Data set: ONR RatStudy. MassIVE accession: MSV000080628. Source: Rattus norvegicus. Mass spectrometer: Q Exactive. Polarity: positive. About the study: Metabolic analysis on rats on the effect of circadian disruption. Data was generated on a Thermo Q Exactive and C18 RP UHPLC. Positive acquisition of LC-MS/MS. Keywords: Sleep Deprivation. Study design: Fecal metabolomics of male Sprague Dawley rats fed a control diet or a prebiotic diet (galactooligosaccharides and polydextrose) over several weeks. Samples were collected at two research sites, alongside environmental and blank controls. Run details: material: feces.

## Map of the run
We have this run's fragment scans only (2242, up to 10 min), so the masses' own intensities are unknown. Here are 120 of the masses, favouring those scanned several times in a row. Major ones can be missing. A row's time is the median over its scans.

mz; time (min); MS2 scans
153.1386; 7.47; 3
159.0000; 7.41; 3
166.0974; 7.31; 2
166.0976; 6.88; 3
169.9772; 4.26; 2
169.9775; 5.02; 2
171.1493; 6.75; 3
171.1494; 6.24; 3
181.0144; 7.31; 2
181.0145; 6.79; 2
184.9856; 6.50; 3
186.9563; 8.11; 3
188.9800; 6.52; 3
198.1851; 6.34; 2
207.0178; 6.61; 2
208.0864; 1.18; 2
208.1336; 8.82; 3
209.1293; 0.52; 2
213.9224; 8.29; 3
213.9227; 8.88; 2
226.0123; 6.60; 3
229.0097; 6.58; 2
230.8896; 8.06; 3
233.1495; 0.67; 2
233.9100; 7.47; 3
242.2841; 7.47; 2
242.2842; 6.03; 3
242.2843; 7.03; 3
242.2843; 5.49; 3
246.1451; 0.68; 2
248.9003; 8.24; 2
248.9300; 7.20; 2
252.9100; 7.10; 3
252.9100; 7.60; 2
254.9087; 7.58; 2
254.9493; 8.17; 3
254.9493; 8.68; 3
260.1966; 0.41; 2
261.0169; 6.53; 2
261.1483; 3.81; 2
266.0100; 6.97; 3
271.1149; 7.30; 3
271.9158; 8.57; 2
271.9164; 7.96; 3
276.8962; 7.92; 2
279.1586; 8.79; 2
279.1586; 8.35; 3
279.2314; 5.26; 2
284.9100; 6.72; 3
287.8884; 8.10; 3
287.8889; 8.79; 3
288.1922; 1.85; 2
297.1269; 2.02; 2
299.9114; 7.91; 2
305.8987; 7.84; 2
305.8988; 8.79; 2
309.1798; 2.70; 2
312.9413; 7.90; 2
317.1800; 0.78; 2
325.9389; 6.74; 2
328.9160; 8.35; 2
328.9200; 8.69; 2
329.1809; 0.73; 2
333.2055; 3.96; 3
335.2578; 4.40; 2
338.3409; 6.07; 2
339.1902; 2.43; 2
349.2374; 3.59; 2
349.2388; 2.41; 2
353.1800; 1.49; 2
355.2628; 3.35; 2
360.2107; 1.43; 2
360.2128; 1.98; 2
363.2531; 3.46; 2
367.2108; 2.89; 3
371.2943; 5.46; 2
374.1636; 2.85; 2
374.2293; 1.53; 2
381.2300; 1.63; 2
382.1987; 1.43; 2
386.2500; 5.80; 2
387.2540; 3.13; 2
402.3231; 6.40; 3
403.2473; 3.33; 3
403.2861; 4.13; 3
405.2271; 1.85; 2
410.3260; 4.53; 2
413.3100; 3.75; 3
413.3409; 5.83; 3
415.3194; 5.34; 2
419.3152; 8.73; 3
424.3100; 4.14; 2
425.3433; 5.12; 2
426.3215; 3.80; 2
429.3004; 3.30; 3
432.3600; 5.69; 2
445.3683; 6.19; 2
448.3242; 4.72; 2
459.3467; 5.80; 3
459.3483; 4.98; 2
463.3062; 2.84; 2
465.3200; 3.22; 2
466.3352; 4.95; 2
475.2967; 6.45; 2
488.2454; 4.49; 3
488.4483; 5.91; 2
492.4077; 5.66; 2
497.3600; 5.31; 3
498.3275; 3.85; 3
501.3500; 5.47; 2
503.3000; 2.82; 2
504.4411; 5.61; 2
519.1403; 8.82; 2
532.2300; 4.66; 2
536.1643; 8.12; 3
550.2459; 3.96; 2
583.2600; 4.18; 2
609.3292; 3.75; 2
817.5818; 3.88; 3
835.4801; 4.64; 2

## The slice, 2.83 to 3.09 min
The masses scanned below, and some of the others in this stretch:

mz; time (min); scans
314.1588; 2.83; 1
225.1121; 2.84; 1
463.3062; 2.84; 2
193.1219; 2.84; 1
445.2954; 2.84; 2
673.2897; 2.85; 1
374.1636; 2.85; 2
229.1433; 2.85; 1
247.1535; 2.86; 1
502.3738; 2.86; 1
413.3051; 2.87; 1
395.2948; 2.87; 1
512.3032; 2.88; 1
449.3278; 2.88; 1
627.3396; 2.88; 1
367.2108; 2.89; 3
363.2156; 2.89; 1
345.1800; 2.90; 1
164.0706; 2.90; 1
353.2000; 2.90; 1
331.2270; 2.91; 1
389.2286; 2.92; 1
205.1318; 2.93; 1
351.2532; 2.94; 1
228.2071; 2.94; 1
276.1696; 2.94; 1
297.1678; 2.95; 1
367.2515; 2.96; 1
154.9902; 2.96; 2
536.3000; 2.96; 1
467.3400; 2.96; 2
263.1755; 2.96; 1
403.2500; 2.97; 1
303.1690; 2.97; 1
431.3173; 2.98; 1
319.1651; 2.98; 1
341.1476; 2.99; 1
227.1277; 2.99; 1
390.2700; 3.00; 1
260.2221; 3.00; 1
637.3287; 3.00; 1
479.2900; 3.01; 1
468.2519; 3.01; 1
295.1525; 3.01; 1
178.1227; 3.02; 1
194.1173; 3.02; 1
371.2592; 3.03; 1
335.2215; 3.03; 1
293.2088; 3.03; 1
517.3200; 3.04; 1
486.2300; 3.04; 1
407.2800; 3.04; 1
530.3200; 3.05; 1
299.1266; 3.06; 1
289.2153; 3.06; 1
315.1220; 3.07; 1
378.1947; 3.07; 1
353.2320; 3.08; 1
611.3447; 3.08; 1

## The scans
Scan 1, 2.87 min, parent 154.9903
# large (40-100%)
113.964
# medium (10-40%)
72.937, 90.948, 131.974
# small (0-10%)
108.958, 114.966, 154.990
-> Likely inorganic or metal-containing ion. (p = 0.80)

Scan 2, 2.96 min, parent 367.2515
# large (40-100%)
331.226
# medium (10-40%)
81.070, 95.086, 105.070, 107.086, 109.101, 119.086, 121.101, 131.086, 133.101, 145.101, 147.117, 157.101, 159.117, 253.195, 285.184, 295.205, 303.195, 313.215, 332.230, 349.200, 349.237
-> Small ions: 159.117 C12H15+, 157.101 C12H13+, 147.117 C11H15+, 145.101 C11H13+, 133.101 C10H13+, 131.086 C10H11+, 119.086 C9H11+, 109.101 C8H13+, 107.086 C8H11+, 105.070 C8H9+, 95.086 C7H11+, 81.070 C6H9+. No confident formula. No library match.

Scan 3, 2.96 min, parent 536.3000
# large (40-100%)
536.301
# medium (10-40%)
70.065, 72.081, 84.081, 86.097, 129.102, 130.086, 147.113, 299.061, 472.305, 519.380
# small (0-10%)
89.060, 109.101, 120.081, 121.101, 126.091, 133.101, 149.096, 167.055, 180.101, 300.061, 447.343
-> Likely formula C27H47NO6S ([M+Na]+, ion C27H47NNaO6S+). Another ion of the same compound would help confirm this. (p = 0.70).
Annotated peaks:
m/z 536.301 C27H47NNaO6S+ precursor
m/z 180.101 C10H14NO2+
m/z 167.055 C5H11O6+
m/z 149.096 C10H13O+
m/z 133.101 C10H13+
m/z 130.086 C6H12NO2+
m/z 126.091 C7H12NO+
m/z 120.081 C8H10N+
m/z 109.101 C8H13+
m/z 86.097 C5H12N+
m/z 84.081 C5H10N+
m/z 72.081 C4H10N+
m/z 70.065 C4H8N+

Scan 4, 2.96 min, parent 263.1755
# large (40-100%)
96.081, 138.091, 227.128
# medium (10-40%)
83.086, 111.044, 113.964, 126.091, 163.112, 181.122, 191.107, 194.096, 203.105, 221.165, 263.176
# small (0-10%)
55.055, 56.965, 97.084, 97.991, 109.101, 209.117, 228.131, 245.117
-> Mass differences fit C2H2O to 221.165. Small ions: 109.101 C8H13+, 96.081 C6H10N+, 83.086 C6H11+, 55.055 C4H7+. No confident formula. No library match.

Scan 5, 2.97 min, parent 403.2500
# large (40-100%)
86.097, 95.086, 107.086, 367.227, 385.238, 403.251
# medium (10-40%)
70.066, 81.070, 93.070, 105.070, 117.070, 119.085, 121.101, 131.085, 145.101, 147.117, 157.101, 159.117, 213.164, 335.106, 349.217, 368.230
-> Mass differences fit H2O to 385.238, 2 H2O to 367.227. Small ions: 159.117 C12H15+, 157.101 C12H13+, 147.117 C11H15+, 145.101 C11H13+, 131.085 C10H11+, 119.085 C9H11+, 117.070 C9H9+, 107.086 C8H11+, 105.070 C8H9+, 95.086 C7H11+, 93.070 C7H9+, 86.097 C5H12N+, 81.070 C6H9+, 70.066 C4H8N+. Commonly read as 86.097 (leucine or isoleucine immonium), 70.066 (proline immonium), though other structures fit. No confident formula. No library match.

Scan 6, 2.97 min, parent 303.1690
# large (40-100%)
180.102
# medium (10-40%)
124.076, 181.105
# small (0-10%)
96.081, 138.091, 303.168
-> Best ion formula, uncertain: C17H23N2O3+. (p = 0.53).
Annotated peaks:
m/z 303.168 C17H23N2O3+ precursor
m/z 180.102 C10H14NO2+
m/z 124.076 C7H10NO+

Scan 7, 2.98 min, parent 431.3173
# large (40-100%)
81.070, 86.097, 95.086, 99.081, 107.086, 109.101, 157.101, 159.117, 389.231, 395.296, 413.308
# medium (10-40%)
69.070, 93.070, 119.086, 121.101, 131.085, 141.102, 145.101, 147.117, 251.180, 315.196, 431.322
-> Mass differences fit H2O to 413.308, 2 H2O to 395.296. Small ions: 159.117 C12H15+, 157.101 C12H13+, 147.117 C11H15+, 145.101 C11H13+, 131.085 C10H11+, 119.086 C9H11+, 109.101 C8H13+, 107.086 C8H11+, 95.086 C7H11+, 93.070 C7H9+, 86.097 C5H12N+, 81.070 C6H9+, 69.070 C5H9+. Commonly read as 86.097 (leucine or isoleucine immonium), though other structures fit. No confident formula. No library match.

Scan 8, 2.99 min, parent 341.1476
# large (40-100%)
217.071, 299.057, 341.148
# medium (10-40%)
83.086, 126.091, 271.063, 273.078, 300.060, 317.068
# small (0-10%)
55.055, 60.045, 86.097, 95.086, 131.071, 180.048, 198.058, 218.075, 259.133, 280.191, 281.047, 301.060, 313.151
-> Composition C17H22N2NaO4+; not identified further. Another ion of the same compound would help confirm this.

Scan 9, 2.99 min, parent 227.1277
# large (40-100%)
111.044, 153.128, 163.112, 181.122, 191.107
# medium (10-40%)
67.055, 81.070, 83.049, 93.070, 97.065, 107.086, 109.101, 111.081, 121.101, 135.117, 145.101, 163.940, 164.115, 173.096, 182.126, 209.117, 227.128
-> Composition C12H19O4+; not identified further. (p = 1.00).
Annotated peaks:
m/z 227.128 C12H19O4+ precursor
m/z 209.117 C12H17O3+ loss of H2O
m/z 191.107 C12H15O2+ loss of 2 H2O
m/z 181.122 C11H17O2+ loss of CH2O2
m/z 173.096 C12H13O+ loss of 3 H2O
m/z 163.112 C11H15O+ loss of CH2O2 + H2O
m/z 153.128 C10H17O+ loss of C2H2O3
m/z 145.101 C11H13+
m/z 135.117 C10H15+ loss of C2H4O4
m/z 111.081 C7H11O+
m/z 111.044 C6H7O2+
m/z 109.101 C8H13+
m/z 107.086 C8H11+
m/z 97.065 C6H9O+
m/z 93.070 C7H9+
m/z 83.049 C5H7O+
m/z 81.070 C6H9+
m/z 67.055 C5H7+

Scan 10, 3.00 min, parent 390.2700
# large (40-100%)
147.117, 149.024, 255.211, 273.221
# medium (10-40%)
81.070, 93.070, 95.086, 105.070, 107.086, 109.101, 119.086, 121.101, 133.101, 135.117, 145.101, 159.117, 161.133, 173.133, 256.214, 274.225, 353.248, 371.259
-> Best ion formula, uncertain: C24H37O4+. What was isolated is the M+1 isotope of that ion. (p = 0.53)

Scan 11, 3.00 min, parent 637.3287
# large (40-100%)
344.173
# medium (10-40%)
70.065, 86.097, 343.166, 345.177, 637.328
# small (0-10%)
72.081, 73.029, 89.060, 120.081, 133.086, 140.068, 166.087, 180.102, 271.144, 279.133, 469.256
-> Small ions: 120.081 C8H10N+, 89.060 C4H9O2+, 86.097 C5H12N+, 73.029 C3H5O2+, 70.065 C4H8N+. No confident formula. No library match.

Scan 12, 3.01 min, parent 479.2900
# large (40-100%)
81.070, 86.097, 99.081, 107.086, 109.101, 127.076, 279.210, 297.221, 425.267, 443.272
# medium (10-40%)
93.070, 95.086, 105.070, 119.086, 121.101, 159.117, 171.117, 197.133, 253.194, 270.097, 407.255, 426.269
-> Small ions: 171.117 C13H15+, 159.117 C12H15+, 119.086 C9H11+, 109.101 C8H13+, 107.086 C8H11+, 105.070 C8H9+, 95.086 C7H11+, 93.070 C7H9+, 86.097 C5H12N+, 81.070 C6H9+. Commonly read as 86.097 (leucine or isoleucine immonium), though other structures fit. Ranked ion formulas (unconfirmed): C29H39N2O4+, score 0.37. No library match.

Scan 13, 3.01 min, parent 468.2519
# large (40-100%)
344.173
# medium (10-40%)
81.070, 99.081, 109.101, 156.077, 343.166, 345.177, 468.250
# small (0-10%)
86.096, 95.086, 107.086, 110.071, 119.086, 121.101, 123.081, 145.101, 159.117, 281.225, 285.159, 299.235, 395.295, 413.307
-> Small ions: 159.117 C12H15+, 145.101 C11H13+, 119.086 C9H11+, 109.101 C8H13+, 107.086 C8H11+, 95.086 C7H11+, 86.096 C5H12N+, 81.070 C6H9+. No confident formula. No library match.

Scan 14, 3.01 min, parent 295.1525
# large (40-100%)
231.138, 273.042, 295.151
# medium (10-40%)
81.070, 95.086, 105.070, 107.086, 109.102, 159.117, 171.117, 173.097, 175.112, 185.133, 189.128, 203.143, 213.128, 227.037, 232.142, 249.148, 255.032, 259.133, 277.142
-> Best ion formula, uncertain: C16H23O5+. This scan alone may not settle the call. (p = 0.84).
Annotated peaks:
m/z 295.151 C16H23O5+ precursor
m/z 277.142 C16H21O4+ loss of H2O
m/z 259.133 C16H19O3+ loss of 2 H2O
m/z 249.148 C15H21O3+ loss of CH2O2
m/z 231.138 C15H19O2+ loss of CH2O2 + H2O
m/z 213.128 C15H17O+
m/z 203.143 C14H19O+ loss of C2H4O4
m/z 189.128 C13H17O+
m/z 185.133 C14H17+
m/z 175.112 C12H15O+
m/z 173.097 C12H13O+
m/z 171.117 C13H15+
m/z 159.117 C12H15+
m/z 109.102 C8H13+
m/z 107.086 C8H11+
m/z 105.070 C8H9+
m/z 95.086 C7H11+
m/z 81.070 C6H9+

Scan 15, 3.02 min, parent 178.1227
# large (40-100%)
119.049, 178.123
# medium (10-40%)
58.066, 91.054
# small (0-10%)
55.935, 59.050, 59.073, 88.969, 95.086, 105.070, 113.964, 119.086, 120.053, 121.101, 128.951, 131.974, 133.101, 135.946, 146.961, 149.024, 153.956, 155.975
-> Tentatively trimethyl(phenacyl)azanium, C[N+](C)(C)CC(=O)c1ccccc1 (C11H16NO, [M]+). (p = 0.61).
Possible structures for C11H16NO [M]+ (probability):
trimethyl(phenacyl)azanium, C[N+](C)(C)CC(=O)c1ccccc1, p=0.61
none of these, p=0.39
Annotated peaks:
m/z 178.123 C11H16NO+ precursor
m/z 133.101 C10H13+ loss of CH3NO
m/z 119.086 C9H11+ loss of C2H5NO
m/z 119.049 C8H7O+ loss of C3H9N
m/z 105.070 C8H9+ loss of C3H7NO
m/z 95.086 C7H11+ loss of C4H5NO
m/z 91.054 C7H7+ loss of C4H9NO
m/z 59.050 C3H7O+
m/z 58.066 C3H8N+

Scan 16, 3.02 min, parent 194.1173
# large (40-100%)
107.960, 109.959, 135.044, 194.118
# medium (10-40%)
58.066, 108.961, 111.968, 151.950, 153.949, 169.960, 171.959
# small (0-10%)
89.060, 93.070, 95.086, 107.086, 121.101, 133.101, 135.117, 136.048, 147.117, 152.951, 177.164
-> Likely formula C11H15NO2 ([M+H]+, ion C11H16NO2+). Some main peaks are unassigned, so the spectrum may be mixed.

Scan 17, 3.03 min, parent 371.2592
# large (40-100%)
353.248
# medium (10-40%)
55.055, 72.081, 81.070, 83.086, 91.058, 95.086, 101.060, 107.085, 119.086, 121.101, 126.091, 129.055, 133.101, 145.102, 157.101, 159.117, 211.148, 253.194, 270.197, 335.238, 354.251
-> Mass differences fit H2O to 353.248, 2 H2O to 335.238. Small ions: 159.117 C12H15+, 157.101 C12H13+, 145.102 C11H13+, 133.101 C10H13+, 119.086 C9H11+, 107.085 C8H11+, 95.086 C7H11+, 83.086 C6H11+, 81.070 C6H9+, 72.081 C4H10N+, 55.055 C4H7+. No confident formula. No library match.

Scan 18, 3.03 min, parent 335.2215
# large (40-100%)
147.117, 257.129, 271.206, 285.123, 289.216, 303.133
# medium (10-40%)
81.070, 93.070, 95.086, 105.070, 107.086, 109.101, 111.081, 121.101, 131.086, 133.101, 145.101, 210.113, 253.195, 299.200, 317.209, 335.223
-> Best ion formula, uncertain: C20H31O4+. (p = 0.78).
Annotated peaks:
m/z 335.223 C20H31O4+ precursor
m/z 317.209 C20H29O3+ loss of H2O
m/z 299.200 C20H27O2+ loss of 2 H2O
m/z 289.216 C19H29O2+ loss of CH2O2
m/z 271.206 C19H27O+ loss of CH2O2 + H2O
m/z 253.195 C19H25+
m/z 147.117 C11H15+
m/z 145.101 C11H13+
m/z 133.101 C10H13+
m/z 131.086 C10H11+
m/z 111.081 C7H11O+
m/z 109.101 C8H13+
m/z 107.086 C8H11+
m/z 105.070 C8H9+
m/z 95.086 C7H11+
m/z 93.070 C7H9+
m/z 81.070 C6H9+

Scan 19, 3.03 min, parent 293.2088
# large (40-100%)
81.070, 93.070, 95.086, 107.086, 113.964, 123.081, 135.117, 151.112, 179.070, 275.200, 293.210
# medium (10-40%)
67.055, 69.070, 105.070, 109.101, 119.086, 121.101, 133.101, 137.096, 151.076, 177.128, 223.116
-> Best ion formula, uncertain: C18H29O3+. (p = 0.71).
Annotated peaks:
m/z 293.210 C18H29O3+ precursor
m/z 275.200 C18H27O2+ loss of H2O
m/z 179.070 C10H11O3+
m/z 177.128 C12H17O+
m/z 151.112 C10H15O+
m/z 151.076 C9H11O2+
m/z 137.096 C9H13O+
m/z 135.117 C10H15+
m/z 133.101 C10H13+
m/z 123.081 C8H11O+
m/z 119.086 C9H11+
m/z 109.101 C8H13+
m/z 107.086 C8H11+
m/z 105.070 C8H9+
m/z 95.086 C7H11+
m/z 93.070 C7H9+
m/z 81.070 C6H9+
m/z 69.070 C5H9+
m/z 67.055 C5H7+

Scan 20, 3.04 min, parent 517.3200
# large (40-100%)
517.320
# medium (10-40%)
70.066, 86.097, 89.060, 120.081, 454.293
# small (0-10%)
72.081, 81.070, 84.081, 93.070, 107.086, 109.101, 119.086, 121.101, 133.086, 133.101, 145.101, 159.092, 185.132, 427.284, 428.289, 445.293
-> Small ions: 159.092 C10H11N2+, 145.101 C11H13+, 133.101 C10H13+, 120.081 C8H10N+, 119.086 C9H11+, 109.101 C8H13+, 107.086 C8H11+, 93.070 C7H9+, 89.060 C4H9O2+, 86.097 C5H12N+, 84.081 C5H10N+, 81.070 C6H9+, 72.081 C4H10N+, 70.066 C4H8N+. Commonly read as 159.092 (tryptophan immonium), 120.081 (phenylalanine immonium), 89.060 (polyethylene glycol unit), though other structures fit. No confident formula. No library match.

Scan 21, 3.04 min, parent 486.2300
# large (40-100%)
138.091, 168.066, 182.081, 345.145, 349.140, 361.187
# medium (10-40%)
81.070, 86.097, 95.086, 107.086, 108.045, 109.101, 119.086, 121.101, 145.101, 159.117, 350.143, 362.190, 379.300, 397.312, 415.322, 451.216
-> Small ions: 159.117 C12H15+, 145.101 C11H13+, 119.086 C9H11+, 109.101 C8H13+, 107.086 C8H11+, 95.086 C7H11+, 86.097 C5H12N+, 81.070 C6H9+. No confident formula. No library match.

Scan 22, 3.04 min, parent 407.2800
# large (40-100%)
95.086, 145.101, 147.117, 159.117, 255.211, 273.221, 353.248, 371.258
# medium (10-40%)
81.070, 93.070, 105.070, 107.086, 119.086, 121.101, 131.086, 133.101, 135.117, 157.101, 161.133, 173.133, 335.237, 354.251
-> Mass differences fit 2 H2O to 371.258, 3 H2O to 353.248. Small ions: 173.133 C13H17+, 161.133 C12H17+, 159.117 C12H15+, 157.101 C12H13+, 147.117 C11H15+, 145.101 C11H13+, 135.117 C10H15+, 133.101 C10H13+, 131.086 C10H11+, 119.086 C9H11+, 107.086 C8H11+, 105.070 C8H9+, 95.086 C7H11+, 93.070 C7H9+, 81.070 C6H9+. Ranked ion formulas (unconfirmed): C25H35N4O+, score 0.20. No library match.

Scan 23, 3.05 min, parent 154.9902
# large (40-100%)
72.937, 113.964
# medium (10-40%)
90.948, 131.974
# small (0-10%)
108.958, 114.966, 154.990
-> Likely inorganic or metal-containing ion. (p = 0.80)

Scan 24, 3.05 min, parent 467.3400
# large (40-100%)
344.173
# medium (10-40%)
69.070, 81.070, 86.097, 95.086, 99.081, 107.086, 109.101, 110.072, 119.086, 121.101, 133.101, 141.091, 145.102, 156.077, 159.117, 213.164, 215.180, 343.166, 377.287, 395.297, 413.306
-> Mass differences fit 3 H2O to 413.306. Small ions: 159.117 C12H15+, 145.102 C11H13+, 133.101 C10H13+, 119.086 C9H11+, 109.101 C8H13+, 107.086 C8H11+, 95.086 C7H11+, 86.097 C5H12N+, 81.070 C6H9+, 69.070 C5H9+. No confident formula. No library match.

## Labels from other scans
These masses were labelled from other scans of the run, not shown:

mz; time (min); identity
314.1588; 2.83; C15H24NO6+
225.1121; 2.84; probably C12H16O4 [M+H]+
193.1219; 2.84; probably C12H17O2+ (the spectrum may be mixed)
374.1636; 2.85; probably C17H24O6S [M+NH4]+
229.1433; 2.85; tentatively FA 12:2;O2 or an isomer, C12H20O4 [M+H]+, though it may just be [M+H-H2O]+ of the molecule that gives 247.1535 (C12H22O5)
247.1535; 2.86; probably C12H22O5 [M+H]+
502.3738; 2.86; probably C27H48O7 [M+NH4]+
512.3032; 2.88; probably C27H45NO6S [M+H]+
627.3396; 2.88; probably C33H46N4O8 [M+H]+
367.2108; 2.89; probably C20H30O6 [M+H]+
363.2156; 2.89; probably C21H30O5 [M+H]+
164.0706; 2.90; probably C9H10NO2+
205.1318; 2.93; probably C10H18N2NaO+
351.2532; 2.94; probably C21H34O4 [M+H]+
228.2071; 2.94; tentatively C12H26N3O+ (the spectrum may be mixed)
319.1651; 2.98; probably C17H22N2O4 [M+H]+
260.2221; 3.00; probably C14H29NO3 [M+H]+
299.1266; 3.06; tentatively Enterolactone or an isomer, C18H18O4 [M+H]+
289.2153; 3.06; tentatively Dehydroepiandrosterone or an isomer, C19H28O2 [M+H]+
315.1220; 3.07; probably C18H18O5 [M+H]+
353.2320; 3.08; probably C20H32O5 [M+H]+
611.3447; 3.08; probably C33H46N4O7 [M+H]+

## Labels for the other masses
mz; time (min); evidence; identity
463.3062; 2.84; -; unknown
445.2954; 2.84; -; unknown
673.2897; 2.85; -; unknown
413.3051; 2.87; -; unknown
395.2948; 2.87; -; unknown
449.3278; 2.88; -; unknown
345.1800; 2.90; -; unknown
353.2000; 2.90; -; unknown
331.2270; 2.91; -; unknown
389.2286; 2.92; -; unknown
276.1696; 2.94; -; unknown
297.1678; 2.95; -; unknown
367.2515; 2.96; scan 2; unknown
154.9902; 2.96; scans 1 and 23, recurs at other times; probably an inorganic or metal-containing ion (perhaps background, or a peak's tail)
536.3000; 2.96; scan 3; probably C27H47NO6S [M+Na]+
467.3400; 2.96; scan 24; unknown
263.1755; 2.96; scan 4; unknown
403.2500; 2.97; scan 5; unknown
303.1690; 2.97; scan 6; tentatively C17H23N2O3+
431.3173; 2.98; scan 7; unknown
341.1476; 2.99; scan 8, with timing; probably [M+Na]+ of the molecule that gives 319.1651 (C17H22N2O4)
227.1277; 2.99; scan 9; C12H19O4+
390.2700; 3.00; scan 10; perhaps an isotope peak of C24H37O4+
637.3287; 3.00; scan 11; unknown
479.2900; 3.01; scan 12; unknown
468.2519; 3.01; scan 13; unknown
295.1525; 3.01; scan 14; tentatively C16H23O5+
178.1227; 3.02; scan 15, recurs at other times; tentatively trimethyl(phenacyl)azanium, C11H16NO [M]+ (perhaps background, or a peak's tail)
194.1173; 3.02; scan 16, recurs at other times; probably C11H15NO2 [M+H]+ (the spectrum may be mixed) (perhaps background, or a peak's tail)
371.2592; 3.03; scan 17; unknown
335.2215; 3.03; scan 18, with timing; probably [M+H-H2O]+ of the molecule that gives 353.2320 (C20H32O5)
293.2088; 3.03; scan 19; tentatively C18H29O3+
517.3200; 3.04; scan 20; unknown
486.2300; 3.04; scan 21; unknown
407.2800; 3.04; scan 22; unknown
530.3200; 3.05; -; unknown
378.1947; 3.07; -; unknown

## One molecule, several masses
- At 2.98 min, 2 masses probably come from one molecule, C17H22N2O4: 319.1651 [M+H]+ and 341.1476 [M+Na]+.
- At 3.08 min, 2 masses probably come from one molecule, C20H32O5: 353.2320 [M+H]+ and 335.2215 [M+H-H2O]+.